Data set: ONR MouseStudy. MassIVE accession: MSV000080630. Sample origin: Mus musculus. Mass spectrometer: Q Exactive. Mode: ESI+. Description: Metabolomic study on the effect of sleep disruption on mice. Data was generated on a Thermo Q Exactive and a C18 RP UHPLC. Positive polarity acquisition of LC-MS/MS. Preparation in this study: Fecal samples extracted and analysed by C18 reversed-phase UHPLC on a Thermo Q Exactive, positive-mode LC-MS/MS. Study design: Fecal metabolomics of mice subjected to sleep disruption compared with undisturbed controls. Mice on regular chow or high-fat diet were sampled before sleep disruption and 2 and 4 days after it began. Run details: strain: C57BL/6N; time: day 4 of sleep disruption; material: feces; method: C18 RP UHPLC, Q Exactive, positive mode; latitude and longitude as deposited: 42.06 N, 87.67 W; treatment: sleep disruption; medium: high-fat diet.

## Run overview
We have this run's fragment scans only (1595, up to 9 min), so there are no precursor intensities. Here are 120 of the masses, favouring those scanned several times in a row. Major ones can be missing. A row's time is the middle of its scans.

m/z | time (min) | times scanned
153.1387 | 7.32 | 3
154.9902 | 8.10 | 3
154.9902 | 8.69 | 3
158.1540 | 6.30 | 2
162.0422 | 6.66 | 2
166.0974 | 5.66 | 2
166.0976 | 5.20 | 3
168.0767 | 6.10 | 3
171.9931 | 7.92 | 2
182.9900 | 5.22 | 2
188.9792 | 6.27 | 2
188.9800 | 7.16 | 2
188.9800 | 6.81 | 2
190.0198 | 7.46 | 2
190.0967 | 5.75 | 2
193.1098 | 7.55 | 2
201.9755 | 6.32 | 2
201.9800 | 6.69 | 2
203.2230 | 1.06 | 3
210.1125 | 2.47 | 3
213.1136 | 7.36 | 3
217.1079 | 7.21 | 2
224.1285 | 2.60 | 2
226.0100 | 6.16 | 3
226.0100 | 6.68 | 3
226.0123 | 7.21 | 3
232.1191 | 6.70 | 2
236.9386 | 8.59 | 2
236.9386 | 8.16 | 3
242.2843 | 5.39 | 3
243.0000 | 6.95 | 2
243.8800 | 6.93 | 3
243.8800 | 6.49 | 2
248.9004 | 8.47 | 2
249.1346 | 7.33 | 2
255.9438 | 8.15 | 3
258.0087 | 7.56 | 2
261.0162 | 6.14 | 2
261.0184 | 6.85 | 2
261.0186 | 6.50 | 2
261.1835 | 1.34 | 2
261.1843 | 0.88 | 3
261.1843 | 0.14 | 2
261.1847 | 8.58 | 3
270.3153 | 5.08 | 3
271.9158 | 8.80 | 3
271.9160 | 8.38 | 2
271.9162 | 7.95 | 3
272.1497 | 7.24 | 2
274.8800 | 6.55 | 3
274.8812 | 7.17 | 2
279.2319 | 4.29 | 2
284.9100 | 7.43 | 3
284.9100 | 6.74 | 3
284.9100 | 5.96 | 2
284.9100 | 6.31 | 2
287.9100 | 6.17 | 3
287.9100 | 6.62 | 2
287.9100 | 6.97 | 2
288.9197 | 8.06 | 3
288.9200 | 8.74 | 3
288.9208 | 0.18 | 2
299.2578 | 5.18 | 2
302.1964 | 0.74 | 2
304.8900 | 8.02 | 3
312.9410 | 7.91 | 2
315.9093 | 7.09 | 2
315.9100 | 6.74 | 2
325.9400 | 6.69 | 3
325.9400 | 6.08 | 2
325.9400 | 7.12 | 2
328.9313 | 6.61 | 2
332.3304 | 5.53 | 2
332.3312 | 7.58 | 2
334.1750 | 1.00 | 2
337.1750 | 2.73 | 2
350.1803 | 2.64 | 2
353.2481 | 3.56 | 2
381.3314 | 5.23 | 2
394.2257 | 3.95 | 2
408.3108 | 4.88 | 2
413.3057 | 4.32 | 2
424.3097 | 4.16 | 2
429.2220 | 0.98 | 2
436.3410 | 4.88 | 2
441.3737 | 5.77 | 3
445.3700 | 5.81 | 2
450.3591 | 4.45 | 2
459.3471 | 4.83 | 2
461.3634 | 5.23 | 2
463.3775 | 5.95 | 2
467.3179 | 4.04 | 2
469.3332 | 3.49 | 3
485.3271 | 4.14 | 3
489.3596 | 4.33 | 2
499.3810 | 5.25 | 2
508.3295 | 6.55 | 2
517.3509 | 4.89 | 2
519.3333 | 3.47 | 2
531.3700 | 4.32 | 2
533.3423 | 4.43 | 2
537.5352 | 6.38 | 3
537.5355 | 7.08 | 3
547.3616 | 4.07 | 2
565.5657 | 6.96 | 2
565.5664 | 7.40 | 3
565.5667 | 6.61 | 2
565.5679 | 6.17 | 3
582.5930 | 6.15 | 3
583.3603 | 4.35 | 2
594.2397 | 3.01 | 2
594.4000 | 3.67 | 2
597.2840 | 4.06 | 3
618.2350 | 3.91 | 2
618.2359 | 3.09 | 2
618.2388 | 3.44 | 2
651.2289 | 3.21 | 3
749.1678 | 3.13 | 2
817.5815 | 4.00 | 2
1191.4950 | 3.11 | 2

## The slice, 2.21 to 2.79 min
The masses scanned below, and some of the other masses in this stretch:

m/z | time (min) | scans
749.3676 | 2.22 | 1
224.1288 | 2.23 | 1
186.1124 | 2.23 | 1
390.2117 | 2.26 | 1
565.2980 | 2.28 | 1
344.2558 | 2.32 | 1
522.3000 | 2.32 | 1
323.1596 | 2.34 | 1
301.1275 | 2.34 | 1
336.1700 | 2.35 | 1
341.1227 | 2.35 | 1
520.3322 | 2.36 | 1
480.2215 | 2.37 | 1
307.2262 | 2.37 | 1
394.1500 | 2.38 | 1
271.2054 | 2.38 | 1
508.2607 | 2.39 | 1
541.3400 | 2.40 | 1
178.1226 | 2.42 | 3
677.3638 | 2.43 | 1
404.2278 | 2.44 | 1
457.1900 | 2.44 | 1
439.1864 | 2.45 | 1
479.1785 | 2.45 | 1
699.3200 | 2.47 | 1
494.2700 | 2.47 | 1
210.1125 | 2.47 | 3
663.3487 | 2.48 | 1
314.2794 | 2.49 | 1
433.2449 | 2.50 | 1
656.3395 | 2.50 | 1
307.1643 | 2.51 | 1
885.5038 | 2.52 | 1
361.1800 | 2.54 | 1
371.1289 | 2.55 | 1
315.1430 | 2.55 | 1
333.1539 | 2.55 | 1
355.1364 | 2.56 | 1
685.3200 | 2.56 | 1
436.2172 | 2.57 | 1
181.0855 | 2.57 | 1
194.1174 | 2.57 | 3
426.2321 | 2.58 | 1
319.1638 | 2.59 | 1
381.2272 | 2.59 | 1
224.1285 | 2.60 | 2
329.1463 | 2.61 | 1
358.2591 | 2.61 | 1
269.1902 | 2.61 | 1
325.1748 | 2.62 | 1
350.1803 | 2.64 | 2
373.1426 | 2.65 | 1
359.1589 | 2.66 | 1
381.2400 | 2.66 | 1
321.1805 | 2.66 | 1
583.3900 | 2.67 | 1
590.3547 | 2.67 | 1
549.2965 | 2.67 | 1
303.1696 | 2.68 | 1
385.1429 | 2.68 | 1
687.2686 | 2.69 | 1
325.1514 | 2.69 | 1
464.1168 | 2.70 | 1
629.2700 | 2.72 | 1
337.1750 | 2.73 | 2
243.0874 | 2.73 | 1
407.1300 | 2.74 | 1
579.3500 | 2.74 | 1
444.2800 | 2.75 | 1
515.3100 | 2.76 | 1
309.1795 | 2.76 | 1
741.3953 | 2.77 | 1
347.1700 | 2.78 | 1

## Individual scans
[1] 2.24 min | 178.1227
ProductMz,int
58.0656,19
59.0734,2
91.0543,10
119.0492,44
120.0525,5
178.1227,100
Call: The ion is C11H16NO+.
Peak formulas, by exact mass:
- 58.0656 C3H8N+
- 91.0543 C7H7+ loss of C4H9NO
- 119.0492 C8H7O+ loss of C3H9N
- 178.1227 C11H16NO+ (precursor)
Chance of each structure for C11H16NO [M]+:
- 34% (3-formylphenyl)methyl-trimethylazanium, C[N+](C)(C)Cc1cccc(C=O)c1
- 27% (2-formylphenyl)methyl-trimethylazanium, C[N+](C)(C)Cc1ccccc1C=O
- 16% trimethyl(phenacyl)azanium, C[N+](C)(C)CC(=O)c1ccccc1
- 4% (4-formylphenyl)methyl-trimethylazanium, C[N+](C)(C)Cc1ccc(C=O)cc1
- 19% something else

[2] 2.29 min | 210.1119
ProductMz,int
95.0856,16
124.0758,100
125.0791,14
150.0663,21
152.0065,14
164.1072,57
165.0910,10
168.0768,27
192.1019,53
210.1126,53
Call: The ion is C11H16NO3+.
Peak formulas, by exact mass:
- 95.0856 C7H11+
- 124.0758 C7H10NO+ loss of C4H6O2
- 164.1072 C10H14NO+ loss of CH2O2
- 165.0910 C10H13O2+ loss of CH3NO
- 192.1019 C11H14NO2+ loss of H2O
- 210.1126 C11H16NO3+ (precursor)

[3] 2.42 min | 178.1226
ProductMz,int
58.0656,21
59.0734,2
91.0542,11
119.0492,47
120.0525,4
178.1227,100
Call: The ion is C11H16NO+. Likely class: Benzene and substituted derivatives.
Peak formulas, by exact mass:
- 58.0656 C3H8N+
- 91.0542 C7H7+ loss of C4H9NO
- 119.0492 C8H7O+ loss of C3H9N
- 178.1227 C11H16NO+ (precursor)
Chance of each structure for C11H16NO [M]+:
- 34% (3-formylphenyl)methyl-trimethylazanium, C[N+](C)(C)Cc1cccc(C=O)c1
- 27% (2-formylphenyl)methyl-trimethylazanium, C[N+](C)(C)Cc1ccccc1C=O
- 16% trimethyl(phenacyl)azanium, C[N+](C)(C)CC(=O)c1ccccc1
- 4% (4-formylphenyl)methyl-trimethylazanium, C[N+](C)(C)Cc1ccc(C=O)cc1
- 19% something else

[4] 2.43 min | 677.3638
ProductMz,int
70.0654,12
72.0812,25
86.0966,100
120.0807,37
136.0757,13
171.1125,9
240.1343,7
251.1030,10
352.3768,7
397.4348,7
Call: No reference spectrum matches. No confident formula. Fragments with one fitting formula: 120.0807 C8H10N+, 86.0966 C5H12N+, 72.0812 C4H10N+, 70.0654 C4H8N+.

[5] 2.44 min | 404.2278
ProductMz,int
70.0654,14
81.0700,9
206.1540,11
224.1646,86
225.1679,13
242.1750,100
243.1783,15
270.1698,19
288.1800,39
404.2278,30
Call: Likely formula C19H33NO8 ([M+H]+, ion C19H34NO8+).
Peak formulas, by exact mass:
- 70.0654 C4H8N+
- 81.0700 C6H9+
- 206.1540 C13H20NO+
- 224.1646 C13H22NO2+
- 242.1750 C13H24NO3+
- 270.1698 C14H24NO4+
- 288.1800 C14H26NO5+
- 404.2278 C19H34NO8+ (precursor)

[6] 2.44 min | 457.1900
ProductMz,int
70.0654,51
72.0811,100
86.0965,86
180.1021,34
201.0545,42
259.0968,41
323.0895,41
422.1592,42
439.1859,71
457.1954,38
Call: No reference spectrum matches. No confident formula. Fragments with one fitting formula: 86.0965 C5H12N+, 72.0811 C4H10N+, 70.0654 C4H8N+.

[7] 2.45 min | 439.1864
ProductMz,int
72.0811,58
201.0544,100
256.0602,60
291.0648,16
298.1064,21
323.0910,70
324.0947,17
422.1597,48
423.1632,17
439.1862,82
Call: Likely formula C24H26N2O6 ([M+H]+, ion C24H27N2O6+).
Peak formulas, by exact mass:
- 72.0811 C4H10N+
- 201.0544 C12H9O3+
- 256.0602 C14H10NO4+
- 291.0648 C18H11O4+
- 298.1064 C17H16NO4+
- 323.0910 C19H15O5+
- 422.1597 C24H24NO6+ loss of NH3
- 439.1862 C24H27N2O6+ (precursor)

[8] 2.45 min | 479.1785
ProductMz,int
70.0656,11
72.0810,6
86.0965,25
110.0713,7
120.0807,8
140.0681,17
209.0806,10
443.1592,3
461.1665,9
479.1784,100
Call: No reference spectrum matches. Ranked ion formulas (unconfirmed): C24H28N2NaO7+, score 0.11; C21H27N4O9+, score 0.09. Losses from the precursor: H2O to 461.1665, 2 H2O to 443.1592. Fragments with one fitting formula: 120.0807 C8H10N+, 86.0965 C5H12N+, 72.0810 C4H10N+, 70.0656 C4H8N+.

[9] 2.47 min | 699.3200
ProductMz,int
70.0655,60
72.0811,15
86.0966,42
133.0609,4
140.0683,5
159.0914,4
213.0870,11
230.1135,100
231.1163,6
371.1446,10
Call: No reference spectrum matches. No confident formula. Fragments with one fitting formula: 86.0966 C5H12N+, 72.0811 C4H10N+, 70.0655 C4H8N+.

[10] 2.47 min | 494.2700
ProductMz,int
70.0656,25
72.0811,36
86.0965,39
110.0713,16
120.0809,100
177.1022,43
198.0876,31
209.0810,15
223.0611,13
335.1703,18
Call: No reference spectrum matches. No confident formula. Fragments with one fitting formula: 120.0809 C8H10N+, 86.0965 C5H12N+, 72.0811 C4H10N+, 70.0656 C4H8N+.

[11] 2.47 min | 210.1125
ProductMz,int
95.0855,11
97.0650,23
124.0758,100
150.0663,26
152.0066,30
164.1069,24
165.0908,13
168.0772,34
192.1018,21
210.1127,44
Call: The ion is C11H16NO3+.
Peak formulas, by exact mass:
- 95.0855 C7H11+
- 97.0650 C6H9O+
- 124.0758 C7H10NO+ loss of C4H6O2
- 164.1069 C10H14NO+ loss of CH2O2
- 165.0908 C10H13O2+ loss of CH3NO
- 192.1018 C11H14NO2+ loss of H2O
- 210.1127 C11H16NO3+ (precursor)

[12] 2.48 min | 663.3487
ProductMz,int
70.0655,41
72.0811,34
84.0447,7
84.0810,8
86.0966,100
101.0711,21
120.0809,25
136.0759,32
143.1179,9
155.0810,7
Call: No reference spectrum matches. No confident formula. Fragments with one fitting formula: 120.0809 C8H10N+, 101.0711 C4H9N2O+, 86.0966 C5H12N+, 84.0810 C5H10N+, 84.0447 C4H6NO+, 72.0811 C4H10N+, 70.0655 C4H8N+.

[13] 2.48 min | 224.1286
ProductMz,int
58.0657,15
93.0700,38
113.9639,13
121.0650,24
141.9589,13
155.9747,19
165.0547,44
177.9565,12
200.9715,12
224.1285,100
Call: The ion is C12H18NO3+.
Peak formulas, by exact mass:
- 58.0657 C3H8N+
- 93.0700 C7H9+
- 121.0650 C8H9O+
- 165.0547 C9H9O3+ loss of C3H9N
- 224.1285 C12H18NO3+ (precursor)

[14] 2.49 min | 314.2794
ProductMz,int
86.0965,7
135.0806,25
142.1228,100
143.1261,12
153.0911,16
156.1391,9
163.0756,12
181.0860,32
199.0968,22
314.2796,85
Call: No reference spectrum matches. No confident formula. Fragments with one fitting formula: 156.1391 C9H18NO+, 86.0965 C5H12N+.

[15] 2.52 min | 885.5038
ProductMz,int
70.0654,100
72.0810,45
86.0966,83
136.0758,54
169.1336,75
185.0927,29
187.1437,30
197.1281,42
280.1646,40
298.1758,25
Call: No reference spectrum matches. No confident formula. Fragments with one fitting formula: 86.0966 C5H12N+, 72.0810 C4H10N+, 70.0654 C4H8N+.

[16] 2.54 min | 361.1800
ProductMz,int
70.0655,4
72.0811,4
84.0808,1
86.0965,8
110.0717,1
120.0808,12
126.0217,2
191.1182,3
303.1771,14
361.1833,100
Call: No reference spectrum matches. No confident formula. Fragments with one fitting formula: 120.0808 C8H10N+, 86.0965 C5H12N+, 84.0808 C5H10N+, 72.0811 C4H10N+, 70.0655 C4H8N+.

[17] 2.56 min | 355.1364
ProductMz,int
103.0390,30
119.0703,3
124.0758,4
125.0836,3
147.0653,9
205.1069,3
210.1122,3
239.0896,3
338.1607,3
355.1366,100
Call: Likely formula C15H24O8 ([M+Na]+, ion C15H24NaO8+). This ion alone may not settle the call.
Peak formulas, by exact mass:
- 103.0390 C4H7O3+
- 119.0703 C5H11O3+
- 147.0653 C6H11O4+
- 205.1069 C9H17O5+
- 355.1366 C15H24NaO8+ (precursor)

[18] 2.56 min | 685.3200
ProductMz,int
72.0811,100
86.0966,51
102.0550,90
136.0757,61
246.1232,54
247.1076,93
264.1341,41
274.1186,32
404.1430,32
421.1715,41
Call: Likely formula C33H44N6O10 ([M+H]+, ion C33H45N6O10+). Likely class: Carboxylic acids and derivatives.
Peak formulas, by exact mass:
- 72.0811 C4H10N+
- 86.0966 C5H12N+
- 102.0550 C4H8NO2+
- 136.0757 C8H10NO+
- 246.1232 C13H16N3O2+
- 247.1076 C13H15N2O3+
- 264.1341 C13H18N3O3+
- 274.1186 C14H16N3O3+
Chance of each structure for C33H44N6O10 [M+H]+:
- 23% CC(C)C(NC(=O)C(CCC(=O)O)NC(=O)C(Cc1ccc(O)cc1)NC(=O)C(N)CCC(N)=O)C(=O)NC(Cc1ccccc1)C(=O)O (in silico)
- 77% something else

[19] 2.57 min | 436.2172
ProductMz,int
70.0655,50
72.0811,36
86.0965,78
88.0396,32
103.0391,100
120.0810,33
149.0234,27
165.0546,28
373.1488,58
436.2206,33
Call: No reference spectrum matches. No confident formula. Fragments with one fitting formula: 120.0810 C8H10N+, 103.0391 C4H7O3+, 88.0396 C3H6NO2+, 86.0965 C5H12N+, 72.0811 C4H10N+, 70.0655 C4H8N+.

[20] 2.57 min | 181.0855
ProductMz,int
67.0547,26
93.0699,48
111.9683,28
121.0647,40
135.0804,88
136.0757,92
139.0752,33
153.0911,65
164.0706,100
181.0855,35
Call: The ion is C10H13O3+.
Peak formulas, by exact mass:
- 67.0547 C5H7+
- 93.0699 C7H9+ loss of C3H4O3
- 121.0647 C8H9O+ loss of C2H4O2
- 135.0804 C9H11O+ loss of CH2O2
- 139.0752 C8H11O2+ loss of C2H2O
- 153.0911 C9H13O2+ loss of CO
- 181.0855 C10H13O3+ (precursor)

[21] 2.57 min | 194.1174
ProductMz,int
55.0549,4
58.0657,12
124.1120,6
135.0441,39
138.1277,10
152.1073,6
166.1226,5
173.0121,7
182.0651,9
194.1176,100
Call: Likely formula C11H15NO2 ([M+H]+, ion C11H16NO2+).
Peak formulas, by exact mass:
- 55.0549 C4H7+
- 58.0657 C3H8N+
- 124.1120 C8H14N+ loss of C3H2O2
- 135.0441 C8H7O2+ loss of C3H9N
- 138.1277 C9H16N+ loss of C2O2
- 152.1073 C9H14NO+ loss of C2H2O
- 166.1226 C10H16NO+ loss of CO
- 194.1176 C11H16NO2+ (precursor)

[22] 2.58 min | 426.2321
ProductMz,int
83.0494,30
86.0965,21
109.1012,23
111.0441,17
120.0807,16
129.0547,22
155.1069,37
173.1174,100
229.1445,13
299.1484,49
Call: The ion is C18H36NO10+.
Peak formulas, by exact mass:
- 83.0494 C5H7O+
- 109.1012 C8H13+
- 111.0441 C6H7O2+
- 129.0547 C6H9O3+
- 155.1069 C9H15O2+
- 173.1174 C9H17O3+
- 229.1445 C12H21O4+
- 299.1484 C15H23O6+

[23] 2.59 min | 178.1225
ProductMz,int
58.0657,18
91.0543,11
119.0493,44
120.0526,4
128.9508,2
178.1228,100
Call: The ion is C11H16NO+. Likely class: Benzene and substituted derivatives.
Peak formulas, by exact mass:
- 58.0657 C3H8N+
- 91.0543 C7H7+ loss of C4H9NO
- 119.0493 C8H7O+ loss of C3H9N
- 178.1228 C11H16NO+ (precursor)
Chance of each structure for C11H16NO [M]+:
- 34% (3-formylphenyl)methyl-trimethylazanium, C[N+](C)(C)Cc1cccc(C=O)c1
- 27% (2-formylphenyl)methyl-trimethylazanium, C[N+](C)(C)Cc1ccccc1C=O
- 16% trimethyl(phenacyl)azanium, C[N+](C)(C)CC(=O)c1ccccc1
- 4% (4-formylphenyl)methyl-trimethylazanium, C[N+](C)(C)Cc1ccc(C=O)cc1
- 19% something else

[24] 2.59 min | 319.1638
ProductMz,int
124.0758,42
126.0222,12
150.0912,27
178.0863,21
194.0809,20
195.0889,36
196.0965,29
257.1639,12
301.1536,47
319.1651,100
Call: The ion is C17H23N2O4+.
Peak formulas, by exact mass:
- 124.0758 C7H10NO+
- 150.0912 C9H12NO+
- 178.0863 C10H12NO2+
- 194.0809 C10H12NO3+
- 196.0965 C10H14NO3+
- 257.1639 C16H21N2O+ loss of CH2O3
- 301.1536 C17H21N2O3+ loss of H2O
- 319.1651 C17H23N2O4+ (precursor)

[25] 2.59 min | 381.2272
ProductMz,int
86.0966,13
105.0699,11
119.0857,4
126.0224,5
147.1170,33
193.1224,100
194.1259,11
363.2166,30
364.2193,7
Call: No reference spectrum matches. Ranked ion formulas (unconfirmed): C22H29N4O2+, score 0.35. Losses from the precursor: H2O to 363.2166. Fragments with one fitting formula: 147.1170 C11H15+, 105.0699 C8H9+, 86.0966 C5H12N+.

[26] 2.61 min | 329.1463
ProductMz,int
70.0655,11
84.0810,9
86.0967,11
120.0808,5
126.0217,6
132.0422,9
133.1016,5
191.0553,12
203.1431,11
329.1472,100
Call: The ion is C16H22N2NaO4+. This ion alone may not settle the call.
Peak formulas, by exact mass:
- 70.0655 C4H8N+
- 84.0810 C5H10N+
- 86.0967 C5H12N+
- 120.0808 C8H10N+
- 132.0422 C6H7NNaO+
- 133.1016 C10H13+
- 203.1431 C14H19O+
- 329.1472 C16H22N2NaO4+ (precursor)

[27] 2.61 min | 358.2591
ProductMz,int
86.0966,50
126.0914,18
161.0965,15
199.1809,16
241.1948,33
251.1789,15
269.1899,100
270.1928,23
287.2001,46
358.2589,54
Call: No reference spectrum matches. Ranked ion formulas (unconfirmed): C19H36NO5+, score 0.77. Top candidate: [M+H]+ of C19H35NO5. Under C19H36NO5+: peaks explained: 287.2001 C19H27O2+, 269.1899 C19H25O+, 241.1948 C18H25+, 161.0965 C11H13O+, 126.0914 C7H12NO+, 86.0966 C5H12N+.

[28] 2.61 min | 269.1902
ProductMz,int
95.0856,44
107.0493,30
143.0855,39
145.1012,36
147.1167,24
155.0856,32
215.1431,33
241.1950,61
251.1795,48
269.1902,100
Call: The ion is C19H25O+.
Peak formulas, by exact mass:
- 95.0856 C7H11+
- 107.0493 C7H7O+
- 143.0855 C11H11+
- 145.1012 C11H13+
- 147.1167 C11H15+
- 155.0856 C12H11+
- 215.1431 C15H19O+ loss of C4H6
- 241.1950 C18H25+ loss of CO
- 251.1795 C19H23+ loss of H2O
- 269.1902 C19H25O+ (precursor)

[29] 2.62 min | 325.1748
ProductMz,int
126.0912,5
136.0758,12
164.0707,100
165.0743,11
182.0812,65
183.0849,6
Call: Ion formula probably C16H25N2O5+. This ion alone may not settle the call.
Peak formulas, by exact mass:
- 126.0912 C7H12NO+
- 136.0758 C8H10NO+
- 164.0707 C9H10NO2+
- 182.0812 C9H12NO3+

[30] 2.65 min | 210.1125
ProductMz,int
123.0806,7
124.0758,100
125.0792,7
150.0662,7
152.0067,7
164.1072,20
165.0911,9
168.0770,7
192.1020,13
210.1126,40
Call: Likely formula C11H15NO3 ([M+H]+, ion C11H16NO3+).
Peak formulas, by exact mass:
- 123.0806 C8H11O+ loss of C3H5NO2
- 124.0758 C7H10NO+ loss of C4H6O2
- 164.1072 C10H14NO+ loss of CH2O2
- 165.0911 C10H13O2+ loss of CH3NO
- 192.1020 C11H14NO2+ loss of H2O
- 210.1126 C11H16NO3+ (precursor)

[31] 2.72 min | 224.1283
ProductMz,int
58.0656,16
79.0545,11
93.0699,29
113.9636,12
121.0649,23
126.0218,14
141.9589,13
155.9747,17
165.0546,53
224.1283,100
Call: The ion is C12H18NO3+.
Peak formulas, by exact mass:
- 58.0656 C3H8N+
- 79.0545 C6H7+
- 93.0699 C7H9+
- 121.0649 C8H9O+
- 165.0546 C9H9O3+ loss of C3H9N
- 224.1283 C12H18NO3+ (precursor)

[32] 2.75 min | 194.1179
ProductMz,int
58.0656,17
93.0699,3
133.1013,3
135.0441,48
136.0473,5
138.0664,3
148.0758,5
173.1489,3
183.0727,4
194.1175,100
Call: The ion is C11H16NO2+.
Peak formulas, by exact mass:
- 58.0656 C3H8N+
- 93.0699 C7H9+
- 133.1013 C10H13+ loss of CH3NO2
- 135.0441 C8H7O2+ loss of C3H9N
- 148.0758 C9H10NO+ loss of C2H6O
- 194.1175 C11H16NO2+ (precursor)

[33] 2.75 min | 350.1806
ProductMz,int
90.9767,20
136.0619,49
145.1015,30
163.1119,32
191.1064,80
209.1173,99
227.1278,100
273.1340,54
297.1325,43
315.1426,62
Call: Likely formula C15H24O8 ([M+NH4]+, ion C15H28NO8+).
Peak formulas, by exact mass:
- 145.1015 C11H13+
- 163.1119 C11H15O+
- 191.1064 C12H15O2+
- 209.1173 C12H17O3+
- 227.1278 C12H19O4+
- 273.1340 C13H21O6+ loss of C2H7NO2
- 297.1325 C15H21O6+ loss of 2 H2O + NH3
- 315.1426 C15H23O7+ loss of H2O + NH3

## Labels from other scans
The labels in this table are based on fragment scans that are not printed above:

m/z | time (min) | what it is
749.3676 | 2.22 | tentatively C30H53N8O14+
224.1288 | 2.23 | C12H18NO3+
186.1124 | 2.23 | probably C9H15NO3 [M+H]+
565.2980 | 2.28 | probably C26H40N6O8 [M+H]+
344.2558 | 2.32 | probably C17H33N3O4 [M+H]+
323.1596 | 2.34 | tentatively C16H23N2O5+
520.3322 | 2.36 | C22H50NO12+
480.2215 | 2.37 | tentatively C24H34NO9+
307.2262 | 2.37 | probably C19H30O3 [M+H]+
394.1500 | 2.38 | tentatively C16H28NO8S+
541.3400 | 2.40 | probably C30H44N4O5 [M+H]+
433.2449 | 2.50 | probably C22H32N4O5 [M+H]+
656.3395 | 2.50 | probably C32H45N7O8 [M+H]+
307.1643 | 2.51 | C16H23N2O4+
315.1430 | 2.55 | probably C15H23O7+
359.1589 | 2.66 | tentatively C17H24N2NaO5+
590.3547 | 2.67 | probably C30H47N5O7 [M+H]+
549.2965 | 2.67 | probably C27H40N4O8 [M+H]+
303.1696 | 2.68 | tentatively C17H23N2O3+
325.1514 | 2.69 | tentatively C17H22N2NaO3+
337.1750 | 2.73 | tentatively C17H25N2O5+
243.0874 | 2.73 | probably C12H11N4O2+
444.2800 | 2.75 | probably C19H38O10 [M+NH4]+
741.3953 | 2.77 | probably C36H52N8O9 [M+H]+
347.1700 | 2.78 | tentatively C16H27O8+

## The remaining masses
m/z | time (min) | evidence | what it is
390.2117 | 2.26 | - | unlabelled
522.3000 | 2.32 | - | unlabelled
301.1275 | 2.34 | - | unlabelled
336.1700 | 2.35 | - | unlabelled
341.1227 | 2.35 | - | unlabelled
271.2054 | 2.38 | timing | probably [M+H-2H2O]+ of the molecule that gives 307.2262 (C19H30O3)
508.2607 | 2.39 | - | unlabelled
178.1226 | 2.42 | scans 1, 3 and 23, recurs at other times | C11H16NO+ (perhaps background, or a peak's tail)
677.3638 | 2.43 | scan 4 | unlabelled
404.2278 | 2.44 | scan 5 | probably C19H33NO8 [M+H]+
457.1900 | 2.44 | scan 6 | unlabelled
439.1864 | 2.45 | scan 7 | probably C24H26N2O6 [M+H]+
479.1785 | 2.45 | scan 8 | unlabelled
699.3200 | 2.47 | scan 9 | unlabelled
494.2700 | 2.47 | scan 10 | unlabelled
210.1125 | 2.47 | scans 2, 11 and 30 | probably C11H15NO3 [M+H]+
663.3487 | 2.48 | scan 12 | unlabelled
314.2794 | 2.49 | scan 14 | unlabelled
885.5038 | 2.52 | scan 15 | unlabelled
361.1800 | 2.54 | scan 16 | unlabelled
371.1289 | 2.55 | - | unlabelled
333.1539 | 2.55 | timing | probably [M+H]+ of the molecule that gives 355.1364 (C15H24O8)
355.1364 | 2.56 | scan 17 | probably C15H24O8 [M+Na]+
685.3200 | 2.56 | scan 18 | probably C33H44N6O10 [M+H]+
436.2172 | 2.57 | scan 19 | unlabelled
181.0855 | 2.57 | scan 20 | C10H13O3+
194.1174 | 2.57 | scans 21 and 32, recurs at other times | probably C11H15NO2 [M+H]+ (perhaps background, or a peak's tail)
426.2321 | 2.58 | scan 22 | C18H36NO10+
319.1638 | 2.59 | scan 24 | C17H23N2O4+
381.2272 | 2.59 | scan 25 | unlabelled
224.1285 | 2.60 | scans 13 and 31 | C12H18NO3+
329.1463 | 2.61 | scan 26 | probably C16H22N2NaO4+
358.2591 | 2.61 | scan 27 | unlabelled
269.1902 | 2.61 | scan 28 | C19H25O+
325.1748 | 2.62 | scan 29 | tentatively C16H25N2O5+
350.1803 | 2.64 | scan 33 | probably C15H24O8 [M+NH4]+
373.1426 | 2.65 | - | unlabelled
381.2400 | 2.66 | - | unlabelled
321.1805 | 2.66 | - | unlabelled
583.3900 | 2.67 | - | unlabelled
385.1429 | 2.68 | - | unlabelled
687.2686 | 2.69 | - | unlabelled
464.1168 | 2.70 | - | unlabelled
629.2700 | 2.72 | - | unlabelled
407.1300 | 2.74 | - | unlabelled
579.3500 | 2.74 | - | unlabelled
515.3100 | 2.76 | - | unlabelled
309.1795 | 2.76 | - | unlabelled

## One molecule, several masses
- At 2.37 min, 2 masses probably come from one molecule, C19H30O3: 307.2262 [M+H]+ and 271.2054 [M+H-2H2O]+.
- At 2.56 min, 2 masses probably come from one molecule, C15H24O8: 355.1364 [M+Na]+ and 333.1539 [M+H]+.